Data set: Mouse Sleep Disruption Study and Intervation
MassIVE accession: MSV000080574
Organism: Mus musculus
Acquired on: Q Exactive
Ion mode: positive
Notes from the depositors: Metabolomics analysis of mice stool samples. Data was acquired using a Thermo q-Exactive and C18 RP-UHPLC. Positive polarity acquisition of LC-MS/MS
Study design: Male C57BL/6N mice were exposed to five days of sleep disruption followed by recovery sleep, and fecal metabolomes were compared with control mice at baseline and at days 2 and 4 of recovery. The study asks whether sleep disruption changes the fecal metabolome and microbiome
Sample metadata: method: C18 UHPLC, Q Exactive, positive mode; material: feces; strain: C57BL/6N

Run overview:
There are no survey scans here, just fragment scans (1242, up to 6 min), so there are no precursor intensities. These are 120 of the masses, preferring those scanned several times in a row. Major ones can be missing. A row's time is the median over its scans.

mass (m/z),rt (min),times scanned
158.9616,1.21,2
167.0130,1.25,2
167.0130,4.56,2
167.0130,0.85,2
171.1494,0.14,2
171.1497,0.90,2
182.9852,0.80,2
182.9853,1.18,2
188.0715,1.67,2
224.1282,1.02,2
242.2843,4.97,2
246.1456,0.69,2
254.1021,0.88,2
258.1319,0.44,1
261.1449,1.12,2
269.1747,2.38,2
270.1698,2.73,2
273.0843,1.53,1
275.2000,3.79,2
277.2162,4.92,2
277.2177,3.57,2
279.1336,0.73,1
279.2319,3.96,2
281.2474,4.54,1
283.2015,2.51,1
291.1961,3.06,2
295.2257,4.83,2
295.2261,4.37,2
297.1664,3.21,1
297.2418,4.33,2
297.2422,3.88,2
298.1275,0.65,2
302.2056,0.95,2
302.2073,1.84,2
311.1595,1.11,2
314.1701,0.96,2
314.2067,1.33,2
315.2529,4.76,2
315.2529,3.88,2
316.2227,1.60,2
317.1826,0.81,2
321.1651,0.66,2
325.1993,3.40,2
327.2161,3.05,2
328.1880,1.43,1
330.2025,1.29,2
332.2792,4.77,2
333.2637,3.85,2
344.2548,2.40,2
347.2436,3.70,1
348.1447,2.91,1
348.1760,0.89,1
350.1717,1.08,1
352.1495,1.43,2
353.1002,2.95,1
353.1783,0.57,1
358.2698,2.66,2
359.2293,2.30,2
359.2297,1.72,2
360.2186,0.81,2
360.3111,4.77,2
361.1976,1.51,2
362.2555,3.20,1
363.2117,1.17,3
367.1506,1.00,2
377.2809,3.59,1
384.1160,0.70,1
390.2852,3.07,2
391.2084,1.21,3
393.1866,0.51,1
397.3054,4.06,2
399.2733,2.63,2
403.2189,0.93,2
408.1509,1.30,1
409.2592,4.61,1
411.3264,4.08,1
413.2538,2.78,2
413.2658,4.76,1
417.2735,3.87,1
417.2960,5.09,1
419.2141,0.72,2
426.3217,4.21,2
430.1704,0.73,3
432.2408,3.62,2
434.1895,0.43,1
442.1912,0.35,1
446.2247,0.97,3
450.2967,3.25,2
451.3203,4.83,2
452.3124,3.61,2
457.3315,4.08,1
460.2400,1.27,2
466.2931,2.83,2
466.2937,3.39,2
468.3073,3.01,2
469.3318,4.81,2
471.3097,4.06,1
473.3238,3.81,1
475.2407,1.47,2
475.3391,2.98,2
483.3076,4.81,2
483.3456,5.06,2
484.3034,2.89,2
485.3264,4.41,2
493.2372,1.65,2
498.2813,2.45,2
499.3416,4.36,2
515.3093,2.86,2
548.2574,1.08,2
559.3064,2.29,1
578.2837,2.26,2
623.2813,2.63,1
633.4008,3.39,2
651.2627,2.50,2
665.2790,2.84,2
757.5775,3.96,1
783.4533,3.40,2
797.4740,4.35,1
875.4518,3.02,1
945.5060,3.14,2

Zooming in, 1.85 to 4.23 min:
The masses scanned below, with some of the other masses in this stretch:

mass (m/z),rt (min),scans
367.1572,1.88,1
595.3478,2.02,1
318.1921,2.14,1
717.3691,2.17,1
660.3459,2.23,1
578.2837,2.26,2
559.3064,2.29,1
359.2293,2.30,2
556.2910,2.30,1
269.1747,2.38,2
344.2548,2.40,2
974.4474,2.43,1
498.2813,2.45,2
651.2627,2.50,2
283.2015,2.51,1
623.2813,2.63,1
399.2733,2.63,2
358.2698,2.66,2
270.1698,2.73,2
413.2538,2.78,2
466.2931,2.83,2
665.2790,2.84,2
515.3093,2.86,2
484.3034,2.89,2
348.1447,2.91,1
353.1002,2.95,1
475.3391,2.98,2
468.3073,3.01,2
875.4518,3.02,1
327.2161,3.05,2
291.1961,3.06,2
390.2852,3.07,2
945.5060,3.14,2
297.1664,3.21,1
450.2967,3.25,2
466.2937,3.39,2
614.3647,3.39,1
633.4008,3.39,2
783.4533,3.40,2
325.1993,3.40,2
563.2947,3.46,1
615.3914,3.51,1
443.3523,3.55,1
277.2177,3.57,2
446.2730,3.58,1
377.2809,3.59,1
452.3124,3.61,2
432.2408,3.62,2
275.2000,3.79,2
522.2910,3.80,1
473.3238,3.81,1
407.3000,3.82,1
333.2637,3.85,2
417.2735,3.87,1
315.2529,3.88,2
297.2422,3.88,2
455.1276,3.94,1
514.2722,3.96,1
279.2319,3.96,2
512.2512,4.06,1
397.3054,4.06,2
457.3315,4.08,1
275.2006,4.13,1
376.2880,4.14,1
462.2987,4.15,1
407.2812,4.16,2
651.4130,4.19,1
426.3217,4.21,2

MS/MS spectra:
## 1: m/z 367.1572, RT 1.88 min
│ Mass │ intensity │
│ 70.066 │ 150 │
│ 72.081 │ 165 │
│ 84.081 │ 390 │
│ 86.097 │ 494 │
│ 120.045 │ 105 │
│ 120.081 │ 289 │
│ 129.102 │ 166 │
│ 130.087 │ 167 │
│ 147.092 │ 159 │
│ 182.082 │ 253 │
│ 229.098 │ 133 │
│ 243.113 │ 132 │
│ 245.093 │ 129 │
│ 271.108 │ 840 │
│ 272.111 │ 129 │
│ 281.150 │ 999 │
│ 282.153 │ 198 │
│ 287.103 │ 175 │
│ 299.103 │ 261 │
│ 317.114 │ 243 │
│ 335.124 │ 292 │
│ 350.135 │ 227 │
Small ions: 147.092 C9H11N2+, 130.087 C6H12NO2+, 129.102 C6H13N2O+, 120.081 C8H10N+, 86.097 C5H12N+, 84.081 C5H10N+, 72.081 C4H10N+, 70.066 C4H8N+.

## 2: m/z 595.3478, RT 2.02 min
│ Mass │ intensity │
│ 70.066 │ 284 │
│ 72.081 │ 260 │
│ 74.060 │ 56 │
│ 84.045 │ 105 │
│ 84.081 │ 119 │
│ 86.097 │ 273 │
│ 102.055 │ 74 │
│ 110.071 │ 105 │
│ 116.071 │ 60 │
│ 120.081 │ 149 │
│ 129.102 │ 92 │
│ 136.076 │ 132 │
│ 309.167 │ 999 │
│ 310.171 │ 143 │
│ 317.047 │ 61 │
Small ions: 136.076 C8H10NO+, 129.102 C6H13N2O+, 120.081 C8H10N+, 116.071 C5H10NO2+, 110.071 C5H8N3+, 102.055 C4H8NO2+, 86.097 C5H12N+, 84.081 C5H10N+, 84.045 C4H6NO+, 74.060 C3H8NO+, 72.081 C4H10N+, 70.066 C4H8N+.

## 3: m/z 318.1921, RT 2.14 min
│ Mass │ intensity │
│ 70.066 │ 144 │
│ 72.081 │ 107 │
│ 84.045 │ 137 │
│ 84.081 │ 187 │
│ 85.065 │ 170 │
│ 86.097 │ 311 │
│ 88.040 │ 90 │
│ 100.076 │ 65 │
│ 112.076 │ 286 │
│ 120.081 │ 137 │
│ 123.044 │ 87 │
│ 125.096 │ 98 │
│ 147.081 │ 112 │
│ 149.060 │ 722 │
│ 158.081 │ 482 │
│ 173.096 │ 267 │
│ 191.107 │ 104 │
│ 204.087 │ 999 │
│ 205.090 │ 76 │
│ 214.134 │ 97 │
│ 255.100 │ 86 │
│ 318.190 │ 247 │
Ion formula probably C15H28NO6+. This spectrum alone may not be enough to confirm it. Confidence 0.64.
Peak formulas, by exact mass:
  70.066 = C4H8N+
  72.081 = C4H10N+
  84.045 = C4H6NO+
  84.081 = C5H10N+
  85.065 = C5H9O+
  86.097 = C5H12N+
  88.040 = C3H6NO2+
  100.076 = C5H10NO+
  112.076 = C6H10NO+
  120.081 = C8H10N+
  123.044 = C7H7O2+
  125.096 = C8H13O+
  147.081 = C10H11O+
  149.060 = C9H9O2+
  158.081 = C7H12NO3+
  173.096 = C12H13O+
  191.107 = C12H15O2+
  204.087 = C8H14NO5+
  318.190 = C15H28NO6+ precursor

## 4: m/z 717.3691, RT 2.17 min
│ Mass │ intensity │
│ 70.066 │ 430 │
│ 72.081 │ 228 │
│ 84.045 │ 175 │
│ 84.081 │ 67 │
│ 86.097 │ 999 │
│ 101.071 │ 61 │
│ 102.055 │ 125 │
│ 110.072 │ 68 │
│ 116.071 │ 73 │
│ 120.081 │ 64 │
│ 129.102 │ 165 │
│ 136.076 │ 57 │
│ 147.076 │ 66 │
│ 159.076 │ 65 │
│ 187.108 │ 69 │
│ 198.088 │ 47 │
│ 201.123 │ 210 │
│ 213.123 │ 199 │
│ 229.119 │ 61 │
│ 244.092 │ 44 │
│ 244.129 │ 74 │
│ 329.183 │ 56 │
Small ions: 159.076 C6H11N2O3+, 147.076 C5H11N2O3+, 129.102 C6H13N2O+, 120.081 C8H10N+, 116.071 C5H10NO2+, 102.055 C4H8NO2+, 101.071 C4H9N2O+, 86.097 C5H12N+, 84.081 C5H10N+, 84.045 C4H6NO+, 72.081 C4H10N+, 70.066 C4H8N+.

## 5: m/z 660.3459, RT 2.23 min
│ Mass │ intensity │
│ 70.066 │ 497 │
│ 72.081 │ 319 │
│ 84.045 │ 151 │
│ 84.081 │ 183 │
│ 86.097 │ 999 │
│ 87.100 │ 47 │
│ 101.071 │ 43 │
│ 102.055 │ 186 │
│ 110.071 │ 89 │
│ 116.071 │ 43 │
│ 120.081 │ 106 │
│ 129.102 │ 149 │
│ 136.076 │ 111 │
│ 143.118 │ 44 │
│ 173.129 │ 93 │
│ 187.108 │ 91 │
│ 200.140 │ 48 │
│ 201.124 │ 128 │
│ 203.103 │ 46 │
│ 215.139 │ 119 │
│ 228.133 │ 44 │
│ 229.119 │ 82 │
Formula candidates: C29H50N5O12+ 0.12. Small ions: 173.129 C8H17N2O2+, 136.076 C8H10NO+, 129.102 C6H13N2O+, 120.081 C8H10N+, 110.071 C5H8N3+, 102.055 C4H8NO2+, 86.097 C5H12N+, 84.081 C5H10N+, 84.045 C4H6NO+, 72.081 C4H10N+, 70.066 C4H8N+.

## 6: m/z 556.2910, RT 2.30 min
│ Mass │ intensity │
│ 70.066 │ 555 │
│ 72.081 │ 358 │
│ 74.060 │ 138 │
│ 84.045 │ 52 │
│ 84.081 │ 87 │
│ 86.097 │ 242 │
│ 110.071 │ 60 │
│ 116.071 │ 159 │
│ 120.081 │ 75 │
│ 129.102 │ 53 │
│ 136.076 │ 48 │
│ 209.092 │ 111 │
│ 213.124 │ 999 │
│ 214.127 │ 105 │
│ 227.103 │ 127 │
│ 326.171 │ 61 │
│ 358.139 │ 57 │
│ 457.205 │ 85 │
Small ions: 120.081 C8H10N+, 116.071 C5H10NO2+, 110.071 C5H8N3+, 86.097 C5H12N+, 84.081 C5H10N+, 84.045 C4H6NO+, 74.060 C3H8NO+, 72.081 C4H10N+, 70.066 C4H8N+.

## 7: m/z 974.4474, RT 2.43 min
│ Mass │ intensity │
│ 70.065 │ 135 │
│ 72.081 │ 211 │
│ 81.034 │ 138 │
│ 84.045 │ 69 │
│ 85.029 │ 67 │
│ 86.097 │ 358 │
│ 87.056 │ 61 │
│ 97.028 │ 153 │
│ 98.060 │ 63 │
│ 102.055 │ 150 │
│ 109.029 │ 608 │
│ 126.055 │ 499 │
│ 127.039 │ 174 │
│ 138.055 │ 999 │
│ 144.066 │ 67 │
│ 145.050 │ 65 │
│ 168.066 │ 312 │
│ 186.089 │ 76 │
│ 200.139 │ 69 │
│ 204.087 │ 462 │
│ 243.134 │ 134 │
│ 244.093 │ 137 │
Small ions: 168.066 C8H10NO3+, 144.066 C6H10NO3+, 138.055 C7H8NO2+, 127.039 C6H7O3+, 126.055 C6H8NO2+, 109.029 C6H5O2+, 102.055 C4H8NO2+, 98.060 C5H8NO+, 97.028 C5H5O2+, 87.056 C3H7N2O+, 86.097 C5H12N+, 85.029 C4H5O2+, 84.045 C4H6NO+, 81.034 C5H5O+, 72.081 C4H10N+, 70.065 C4H8N+.

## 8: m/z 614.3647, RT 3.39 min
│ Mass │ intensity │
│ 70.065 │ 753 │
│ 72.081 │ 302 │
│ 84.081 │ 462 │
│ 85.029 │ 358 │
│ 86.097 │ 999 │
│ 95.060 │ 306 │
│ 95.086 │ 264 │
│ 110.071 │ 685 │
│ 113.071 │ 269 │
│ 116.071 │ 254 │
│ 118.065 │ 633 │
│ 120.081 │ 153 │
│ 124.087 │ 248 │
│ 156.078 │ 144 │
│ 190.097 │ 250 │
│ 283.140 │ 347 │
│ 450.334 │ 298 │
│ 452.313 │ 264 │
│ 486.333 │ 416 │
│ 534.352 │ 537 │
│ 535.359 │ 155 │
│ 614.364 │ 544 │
Formula candidates: C30H52N3O10+ 0.63. If right, neutral C30H51N3O10, [M+H]+. If C30H52N3O10+: peaks explained: 486.333 C28H44N3O4+, 452.313 C24H42N3O5+, 450.334 C25H44N3O4+, 283.140 C11H23O8+, 190.097 C10H12N3O+, 156.078 C6H10N3O2+, 124.087 C6H10N3+, 120.081 C8H10N+, 118.065 C8H8N+, 116.071 C5H10NO2+, 113.071 C5H9N2O+, 110.071 C5H8N3+, 95.086 C7H11+, 95.060 C5H7N2+, 86.097 C5H12N+, 85.029 C4H5O2+, 84.081 C5H10N+, 72.081 C4H10N+, 70.065 C4H8N+. Losses from the precursor: C6H10O5 to 452.313.

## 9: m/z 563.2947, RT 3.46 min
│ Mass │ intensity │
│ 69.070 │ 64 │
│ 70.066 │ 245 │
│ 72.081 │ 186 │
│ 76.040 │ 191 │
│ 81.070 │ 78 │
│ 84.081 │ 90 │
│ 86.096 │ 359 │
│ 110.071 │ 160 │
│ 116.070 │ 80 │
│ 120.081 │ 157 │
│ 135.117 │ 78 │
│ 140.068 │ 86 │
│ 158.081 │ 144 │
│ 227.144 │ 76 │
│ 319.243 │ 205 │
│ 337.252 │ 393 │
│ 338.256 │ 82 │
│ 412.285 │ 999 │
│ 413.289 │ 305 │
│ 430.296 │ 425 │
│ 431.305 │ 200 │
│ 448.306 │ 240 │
Small ions: 158.081 C7H12NO3+, 135.117 C10H15+, 120.081 C8H10N+, 116.070 C5H10NO2+, 110.071 C5H8N3+, 86.096 C5H12N+, 84.081 C5H10N+, 81.070 C6H9+, 76.040 C2H6NO2+, 72.081 C4H10N+, 70.066 C4H8N+, 69.070 C5H9+.

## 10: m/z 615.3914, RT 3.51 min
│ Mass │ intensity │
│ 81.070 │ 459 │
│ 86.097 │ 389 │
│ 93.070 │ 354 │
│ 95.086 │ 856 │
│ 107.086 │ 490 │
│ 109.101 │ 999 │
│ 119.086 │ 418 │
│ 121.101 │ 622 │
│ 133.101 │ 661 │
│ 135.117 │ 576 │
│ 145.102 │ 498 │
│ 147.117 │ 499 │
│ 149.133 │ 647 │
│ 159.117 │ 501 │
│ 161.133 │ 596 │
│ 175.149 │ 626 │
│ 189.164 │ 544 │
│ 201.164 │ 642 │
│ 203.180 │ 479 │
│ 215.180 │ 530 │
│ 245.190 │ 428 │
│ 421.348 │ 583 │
Small ions: 161.133 C12H17+, 159.117 C12H15+, 149.133 C11H17+, 147.117 C11H15+, 145.102 C11H13+, 135.117 C10H15+, 133.101 C10H13+, 121.101 C9H13+, 119.086 C9H11+, 109.101 C8H13+, 107.086 C8H11+, 95.086 C7H11+, 93.070 C7H9+, 86.097 C5H12N+, 81.070 C6H9+.

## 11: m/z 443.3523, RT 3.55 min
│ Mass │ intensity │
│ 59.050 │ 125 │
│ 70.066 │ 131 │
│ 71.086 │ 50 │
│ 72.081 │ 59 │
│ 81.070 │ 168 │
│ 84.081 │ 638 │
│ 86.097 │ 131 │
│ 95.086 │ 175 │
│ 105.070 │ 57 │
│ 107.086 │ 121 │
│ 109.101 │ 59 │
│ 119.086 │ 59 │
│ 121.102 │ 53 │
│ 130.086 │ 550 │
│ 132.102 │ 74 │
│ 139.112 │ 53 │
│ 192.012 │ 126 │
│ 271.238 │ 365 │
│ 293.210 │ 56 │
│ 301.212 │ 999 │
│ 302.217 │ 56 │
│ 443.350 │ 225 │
Small ions: 139.112 C9H15O+, 132.102 C6H14NO2+, 130.086 C6H12NO2+, 121.102 C9H13+, 119.086 C9H11+, 109.101 C8H13+, 107.086 C8H11+, 105.070 C8H9+, 95.086 C7H11+, 86.097 C5H12N+, 84.081 C5H10N+, 81.070 C6H9+, 72.081 C4H10N+, 71.086 C5H11+, 70.066 C4H8N+, 59.050 C3H7O+.

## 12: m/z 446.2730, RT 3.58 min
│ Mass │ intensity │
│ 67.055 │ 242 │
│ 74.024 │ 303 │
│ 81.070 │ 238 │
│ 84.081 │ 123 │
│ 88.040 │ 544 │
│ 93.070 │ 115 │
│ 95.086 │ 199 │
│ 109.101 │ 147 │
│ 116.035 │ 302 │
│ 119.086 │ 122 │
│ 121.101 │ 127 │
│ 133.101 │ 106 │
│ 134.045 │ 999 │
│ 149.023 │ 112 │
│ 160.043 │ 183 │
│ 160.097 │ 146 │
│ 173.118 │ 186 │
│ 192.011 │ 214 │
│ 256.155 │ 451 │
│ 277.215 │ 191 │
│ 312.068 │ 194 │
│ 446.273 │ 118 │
Small ions: 173.118 C9H17O3+, 160.097 C7H14NO3+, 133.101 C10H13+, 121.101 C9H13+, 119.086 C9H11+, 116.035 C4H6NO3+, 109.101 C8H13+, 95.086 C7H11+, 93.070 C7H9+, 88.040 C3H6NO2+, 84.081 C5H10N+, 81.070 C6H9+, 74.024 C2H4NO2+, 67.055 C5H7+.

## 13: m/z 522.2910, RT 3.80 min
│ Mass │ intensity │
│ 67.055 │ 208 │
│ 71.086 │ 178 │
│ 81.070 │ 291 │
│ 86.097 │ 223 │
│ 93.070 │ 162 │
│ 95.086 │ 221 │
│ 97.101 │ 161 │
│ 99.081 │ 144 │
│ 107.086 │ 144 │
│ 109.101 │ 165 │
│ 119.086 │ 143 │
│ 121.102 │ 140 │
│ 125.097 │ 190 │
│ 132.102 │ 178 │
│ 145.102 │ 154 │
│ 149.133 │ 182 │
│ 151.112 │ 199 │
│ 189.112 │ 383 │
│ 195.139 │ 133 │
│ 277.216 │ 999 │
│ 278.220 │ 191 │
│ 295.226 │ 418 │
Formula candidates: C24H44NO11+ 0.89. If C24H44NO11+: fragment formulas: 295.226 C18H31O3+, 277.216 C18H29O2+, 195.139 C12H19O2+, 189.112 C9H17O4+, 151.112 C10H15O+, 149.133 C11H17+, 145.102 C11H13+, 125.097 C8H13O+, 121.102 C9H13+, 119.086 C9H11+, 109.101 C8H13+, 107.086 C8H11+, 99.081 C6H11O+, 97.101 C7H13+, 95.086 C7H11+, 93.070 C7H9+, 81.070 C6H9+, 71.086 C5H11+, 67.055 C5H7+.

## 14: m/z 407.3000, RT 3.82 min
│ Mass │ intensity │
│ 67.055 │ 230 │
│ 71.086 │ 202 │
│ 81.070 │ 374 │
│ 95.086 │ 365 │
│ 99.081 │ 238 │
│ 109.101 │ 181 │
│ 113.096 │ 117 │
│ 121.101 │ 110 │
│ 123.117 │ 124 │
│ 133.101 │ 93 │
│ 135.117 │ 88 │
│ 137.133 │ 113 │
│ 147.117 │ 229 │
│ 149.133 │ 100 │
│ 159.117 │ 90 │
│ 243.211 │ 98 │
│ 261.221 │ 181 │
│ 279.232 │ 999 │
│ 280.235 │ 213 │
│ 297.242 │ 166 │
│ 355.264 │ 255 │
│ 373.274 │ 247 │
Likely formula C21H42O7 ([M+H]+, ion C21H43O7+). Confidence 0.76.
Peak formulas, by exact mass:
  67.055 = C5H7+
  71.086 = C5H11+
  81.070 = C6H9+
  95.086 = C7H11+
  99.081 = C6H11O+
  109.101 = C8H13+
  113.096 = C7H13O+
  121.101 = C9H13+
  123.117 = C9H15+
  133.101 = C10H13+
  135.117 = C10H15+
  137.133 = C10H17+
  147.117 = C11H15+
  149.133 = C11H17+
  159.117 = C12H15+
  243.211 = C18H27+
  261.221 = C18H29O+
  279.232 = C18H31O2+
  297.242 = C18H33O3+

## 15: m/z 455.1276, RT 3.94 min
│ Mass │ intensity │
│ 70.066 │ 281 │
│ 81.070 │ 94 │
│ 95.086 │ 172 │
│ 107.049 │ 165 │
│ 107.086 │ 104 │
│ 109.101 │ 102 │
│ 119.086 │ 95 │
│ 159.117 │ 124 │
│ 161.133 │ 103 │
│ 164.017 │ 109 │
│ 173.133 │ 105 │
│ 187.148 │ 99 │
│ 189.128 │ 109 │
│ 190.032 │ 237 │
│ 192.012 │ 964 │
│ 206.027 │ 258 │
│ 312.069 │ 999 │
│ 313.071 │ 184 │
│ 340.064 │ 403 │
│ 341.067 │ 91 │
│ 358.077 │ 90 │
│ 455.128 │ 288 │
Formula candidates: C23H23N2O6S+ 0.69. If right, neutral C23H22N2O6S, [M+H]+. If C23H23N2O6S+: fragment formulas: 340.064 C18H14NO4S+, 312.069 C17H14NO3S+, 206.027 C10H8NO2S+, 192.012 C9H6NO2S+, 190.032 C10H8NOS+, 189.128 C13H17O+, 173.133 C13H17+, 164.017 C8H6NOS+, 161.133 C12H17+, 159.117 C12H15+, 119.086 C9H11+, 109.101 C8H13+, 107.086 C8H11+, 107.049 C7H7O+, 95.086 C7H11+, 81.070 C6H9+, 70.066 C4H8N+.

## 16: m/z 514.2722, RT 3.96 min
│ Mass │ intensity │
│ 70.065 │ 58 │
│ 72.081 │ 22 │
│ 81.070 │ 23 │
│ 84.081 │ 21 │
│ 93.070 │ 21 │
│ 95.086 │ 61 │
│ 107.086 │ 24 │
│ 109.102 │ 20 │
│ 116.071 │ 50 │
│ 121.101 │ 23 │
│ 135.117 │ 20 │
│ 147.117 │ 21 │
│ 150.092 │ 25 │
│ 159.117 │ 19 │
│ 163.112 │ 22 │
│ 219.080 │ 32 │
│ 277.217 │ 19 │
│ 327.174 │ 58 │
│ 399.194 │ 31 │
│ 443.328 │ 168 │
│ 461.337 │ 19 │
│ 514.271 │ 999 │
Small ions: 163.112 C11H15O+, 159.117 C12H15+, 150.092 C9H12NO+, 147.117 C11H15+, 135.117 C10H15+, 121.101 C9H13+, 116.071 C5H10NO2+, 109.102 C8H13+, 107.086 C8H11+, 95.086 C7H11+, 93.070 C7H9+, 84.081 C5H10N+, 81.070 C6H9+, 72.081 C4H10N+, 70.065 C4H8N+.

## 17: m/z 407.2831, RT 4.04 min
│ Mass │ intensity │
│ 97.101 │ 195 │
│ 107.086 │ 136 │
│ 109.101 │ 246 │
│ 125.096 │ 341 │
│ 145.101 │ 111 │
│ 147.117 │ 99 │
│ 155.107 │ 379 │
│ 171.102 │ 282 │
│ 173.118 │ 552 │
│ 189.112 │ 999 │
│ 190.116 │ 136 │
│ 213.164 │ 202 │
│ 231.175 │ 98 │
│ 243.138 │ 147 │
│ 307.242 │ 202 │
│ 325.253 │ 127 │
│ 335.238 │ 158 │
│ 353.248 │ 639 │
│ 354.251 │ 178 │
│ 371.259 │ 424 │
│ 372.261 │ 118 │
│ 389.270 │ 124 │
Small ions: 173.118 C9H17O3+, 171.102 C9H15O3+, 155.107 C9H15O2+, 147.117 C11H15+, 145.101 C11H13+, 125.096 C8H13O+, 109.101 C8H13+, 107.086 C8H11+, 97.101 C7H13+.

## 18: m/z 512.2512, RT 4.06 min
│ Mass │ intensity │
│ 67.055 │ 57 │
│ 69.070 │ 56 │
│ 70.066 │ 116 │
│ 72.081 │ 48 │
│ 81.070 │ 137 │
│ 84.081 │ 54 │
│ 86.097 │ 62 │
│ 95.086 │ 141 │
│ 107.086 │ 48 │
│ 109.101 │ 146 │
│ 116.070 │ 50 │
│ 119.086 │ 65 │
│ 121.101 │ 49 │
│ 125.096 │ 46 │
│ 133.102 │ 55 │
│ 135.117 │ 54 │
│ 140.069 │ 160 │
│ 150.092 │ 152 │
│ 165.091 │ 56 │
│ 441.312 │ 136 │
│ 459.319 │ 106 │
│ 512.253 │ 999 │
Small ions: 150.092 C9H12NO+, 135.117 C10H15+, 133.102 C10H13+, 125.096 C8H13O+, 121.101 C9H13+, 119.086 C9H11+, 116.070 C5H10NO2+, 109.101 C8H13+, 107.086 C8H11+, 95.086 C7H11+, 86.097 C5H12N+, 84.081 C5H10N+, 81.070 C6H9+, 72.081 C4H10N+, 70.066 C4H8N+, 69.070 C5H9+, 67.055 C5H7+.

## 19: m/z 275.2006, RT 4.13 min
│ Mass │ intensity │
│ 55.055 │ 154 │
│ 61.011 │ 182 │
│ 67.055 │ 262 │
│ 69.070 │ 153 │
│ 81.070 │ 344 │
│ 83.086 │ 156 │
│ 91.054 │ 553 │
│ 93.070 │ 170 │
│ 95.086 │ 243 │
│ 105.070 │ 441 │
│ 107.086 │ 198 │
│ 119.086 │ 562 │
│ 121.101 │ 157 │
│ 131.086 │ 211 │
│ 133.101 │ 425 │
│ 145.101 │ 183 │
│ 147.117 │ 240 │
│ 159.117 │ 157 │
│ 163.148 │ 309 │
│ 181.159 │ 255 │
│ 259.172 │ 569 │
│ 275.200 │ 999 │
Ion formula C18H27O2+; adduct and structure open. Confidence 1.00. Class: Fatty Acyls.
Peak formulas, by exact mass:
  55.055 = C4H7+
  67.055 = C5H7+
  69.070 = C5H9+
  81.070 = C6H9+
  83.086 = C6H11+
  91.054 = C7H7+
  93.070 = C7H9+
  95.086 = C7H11+
  105.070 = C8H9+
  107.086 = C8H11+
  119.086 = C9H11+
  121.101 = C9H13+
  131.086 = C10H11+
  133.101 = C10H13+
  145.101 = C11H13+
  147.117 = C11H15+
  159.117 = C12H15+
  163.148 = C12H19+
  181.159 = C12H21O+
  275.200 = C18H27O2+ precursor

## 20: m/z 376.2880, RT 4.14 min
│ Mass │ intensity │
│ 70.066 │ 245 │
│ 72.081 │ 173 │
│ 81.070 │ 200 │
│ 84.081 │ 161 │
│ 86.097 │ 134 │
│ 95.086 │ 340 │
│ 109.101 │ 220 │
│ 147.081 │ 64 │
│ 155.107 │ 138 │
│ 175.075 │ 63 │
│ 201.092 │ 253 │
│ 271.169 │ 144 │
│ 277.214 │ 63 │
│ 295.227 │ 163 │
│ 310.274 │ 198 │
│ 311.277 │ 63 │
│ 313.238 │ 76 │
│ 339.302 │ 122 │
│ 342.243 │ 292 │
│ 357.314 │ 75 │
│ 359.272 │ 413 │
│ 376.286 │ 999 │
Small ions: 155.107 C9H15O2+, 109.101 C8H13+, 95.086 C7H11+, 86.097 C5H12N+, 84.081 C5H10N+, 81.070 C6H9+, 72.081 C4H10N+, 70.066 C4H8N+.

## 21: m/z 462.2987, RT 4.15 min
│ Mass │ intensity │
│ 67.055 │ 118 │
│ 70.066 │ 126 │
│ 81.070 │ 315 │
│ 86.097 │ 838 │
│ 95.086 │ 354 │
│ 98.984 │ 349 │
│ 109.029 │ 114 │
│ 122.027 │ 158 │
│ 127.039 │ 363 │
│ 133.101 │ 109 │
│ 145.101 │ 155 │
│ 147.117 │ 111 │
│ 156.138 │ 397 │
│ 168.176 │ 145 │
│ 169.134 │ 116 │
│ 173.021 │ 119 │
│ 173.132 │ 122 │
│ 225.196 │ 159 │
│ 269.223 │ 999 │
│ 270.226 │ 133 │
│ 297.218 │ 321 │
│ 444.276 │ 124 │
Small ions: 173.132 C13H17+, 169.134 C9H17N2O+, 168.176 C11H22N+, 156.138 C9H18NO+, 147.117 C11H15+, 145.101 C11H13+, 133.101 C10H13+, 127.039 C6H7O3+, 109.029 C6H5O2+, 95.086 C7H11+, 86.097 C5H12N+, 81.070 C6H9+, 70.066 C4H8N+, 67.055 C5H7+.

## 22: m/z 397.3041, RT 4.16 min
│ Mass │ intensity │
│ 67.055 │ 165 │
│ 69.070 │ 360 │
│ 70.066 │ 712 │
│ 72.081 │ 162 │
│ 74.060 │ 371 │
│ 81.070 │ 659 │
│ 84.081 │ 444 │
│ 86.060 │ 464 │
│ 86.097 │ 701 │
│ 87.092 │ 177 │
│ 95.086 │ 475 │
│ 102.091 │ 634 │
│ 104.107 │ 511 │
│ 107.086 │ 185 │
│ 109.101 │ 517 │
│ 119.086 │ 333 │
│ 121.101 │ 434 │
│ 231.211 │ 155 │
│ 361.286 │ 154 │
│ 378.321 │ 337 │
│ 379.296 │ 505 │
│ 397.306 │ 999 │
Ion formula probably C22H41N2O4+. This scan alone may not settle the call. Confidence 0.66.
Peak formulas, by exact mass:
  67.055 = C5H7+
  69.070 = C5H9+
  70.066 = C4H8N+
  72.081 = C4H10N+
  74.060 = C3H8NO+
  81.070 = C6H9+
  84.081 = C5H10N+
  86.060 = C4H8NO+
  86.097 = C5H12N+
  87.092 = C4H11N2+
  95.086 = C7H11+
  102.091 = C5H12NO+
  104.107 = C5H14NO+
  107.086 = C8H11+
  109.101 = C8H13+
  119.086 = C9H11+
  121.101 = C9H13+
  231.211 = C17H27+
  361.286 = C22H37N2O2+
  379.296 = C22H39N2O3+
  397.306 = C22H41N2O4+ precursor

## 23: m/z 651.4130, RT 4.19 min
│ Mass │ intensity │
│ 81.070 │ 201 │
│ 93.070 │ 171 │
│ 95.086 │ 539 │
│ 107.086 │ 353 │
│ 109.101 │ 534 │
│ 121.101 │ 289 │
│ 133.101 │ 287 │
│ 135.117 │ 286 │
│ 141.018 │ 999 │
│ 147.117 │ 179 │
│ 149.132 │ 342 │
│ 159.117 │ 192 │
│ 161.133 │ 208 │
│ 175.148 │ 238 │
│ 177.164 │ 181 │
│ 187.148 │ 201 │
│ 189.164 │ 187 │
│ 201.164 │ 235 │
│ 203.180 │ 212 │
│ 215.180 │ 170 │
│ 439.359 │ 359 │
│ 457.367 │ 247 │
Ion formula probably C36H59O10+. Confidence 0.50.
Peak formulas, by exact mass:
  81.070 = C6H9+
  93.070 = C7H9+
  95.086 = C7H11+
  107.086 = C8H11+
  109.101 = C8H13+
  121.101 = C9H13+
  133.101 = C10H13+
  135.117 = C10H15+
  141.018 = C6H5O4+
  147.117 = C11H15+
  149.132 = C11H17+
  159.117 = C12H15+
  161.133 = C12H17+
  175.148 = C13H19+
  177.164 = C13H21+
  187.148 = C14H19+
  189.164 = C14H21+
  201.164 = C15H21+
  203.180 = C15H23+
  215.180 = C16H23+
  439.359 = C30H47O2+
  457.367 = C30H49O3+

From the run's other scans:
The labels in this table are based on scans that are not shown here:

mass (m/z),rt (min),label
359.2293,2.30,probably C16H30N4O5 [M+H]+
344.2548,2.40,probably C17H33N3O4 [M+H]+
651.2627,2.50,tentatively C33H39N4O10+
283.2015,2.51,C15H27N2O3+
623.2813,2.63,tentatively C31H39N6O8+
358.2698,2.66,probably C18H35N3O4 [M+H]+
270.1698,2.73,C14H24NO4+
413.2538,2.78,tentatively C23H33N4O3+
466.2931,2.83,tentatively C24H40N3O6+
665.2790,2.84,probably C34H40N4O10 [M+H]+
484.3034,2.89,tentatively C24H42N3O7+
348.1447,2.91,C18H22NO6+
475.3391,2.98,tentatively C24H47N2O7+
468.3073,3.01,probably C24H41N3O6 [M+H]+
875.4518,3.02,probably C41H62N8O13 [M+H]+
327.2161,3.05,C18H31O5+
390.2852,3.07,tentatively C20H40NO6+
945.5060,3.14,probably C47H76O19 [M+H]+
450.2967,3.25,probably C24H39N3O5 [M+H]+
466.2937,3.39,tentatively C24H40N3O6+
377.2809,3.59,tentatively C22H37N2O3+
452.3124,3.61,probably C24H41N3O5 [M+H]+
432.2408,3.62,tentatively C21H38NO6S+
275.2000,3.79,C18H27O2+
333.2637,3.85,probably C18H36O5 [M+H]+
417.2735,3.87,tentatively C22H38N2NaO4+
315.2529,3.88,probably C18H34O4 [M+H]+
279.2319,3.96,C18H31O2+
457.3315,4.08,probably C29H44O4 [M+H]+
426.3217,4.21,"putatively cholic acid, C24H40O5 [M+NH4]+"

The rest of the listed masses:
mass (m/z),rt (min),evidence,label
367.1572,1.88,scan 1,unlabelled
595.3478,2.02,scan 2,unlabelled
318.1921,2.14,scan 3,tentatively C15H28NO6+
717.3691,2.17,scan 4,unlabelled
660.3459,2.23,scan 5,unlabelled
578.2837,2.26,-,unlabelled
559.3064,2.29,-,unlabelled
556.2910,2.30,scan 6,unlabelled
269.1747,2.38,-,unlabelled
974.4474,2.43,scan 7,unlabelled
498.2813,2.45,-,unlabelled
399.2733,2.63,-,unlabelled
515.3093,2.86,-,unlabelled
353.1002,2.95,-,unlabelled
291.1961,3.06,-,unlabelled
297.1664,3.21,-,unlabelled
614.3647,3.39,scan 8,unlabelled
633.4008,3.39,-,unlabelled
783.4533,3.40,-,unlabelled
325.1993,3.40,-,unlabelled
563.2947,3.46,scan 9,unlabelled
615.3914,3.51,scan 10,unlabelled
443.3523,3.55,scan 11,unlabelled
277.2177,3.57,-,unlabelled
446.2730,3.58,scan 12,unlabelled
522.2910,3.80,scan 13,unlabelled
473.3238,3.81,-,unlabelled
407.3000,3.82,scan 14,probably C21H42O7 [M+H]+
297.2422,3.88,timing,probably [M+H-2H2O]+ of the molecule that gives 333.2637 (C18H36O5)
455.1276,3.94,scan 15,unlabelled
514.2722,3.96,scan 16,unlabelled
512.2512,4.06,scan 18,unlabelled
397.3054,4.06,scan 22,tentatively C22H41N2O4+
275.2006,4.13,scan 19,C18H27O2+
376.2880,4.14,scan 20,unlabelled
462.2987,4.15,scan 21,unlabelled
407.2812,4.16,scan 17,unlabelled
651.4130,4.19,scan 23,tentatively C36H59O10+

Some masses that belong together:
- At 3.85 min, 2 masses probably come from one molecule, C18H36O5: 333.2637 [M+H]+ and 297.2422 [M+H-2H2O]+.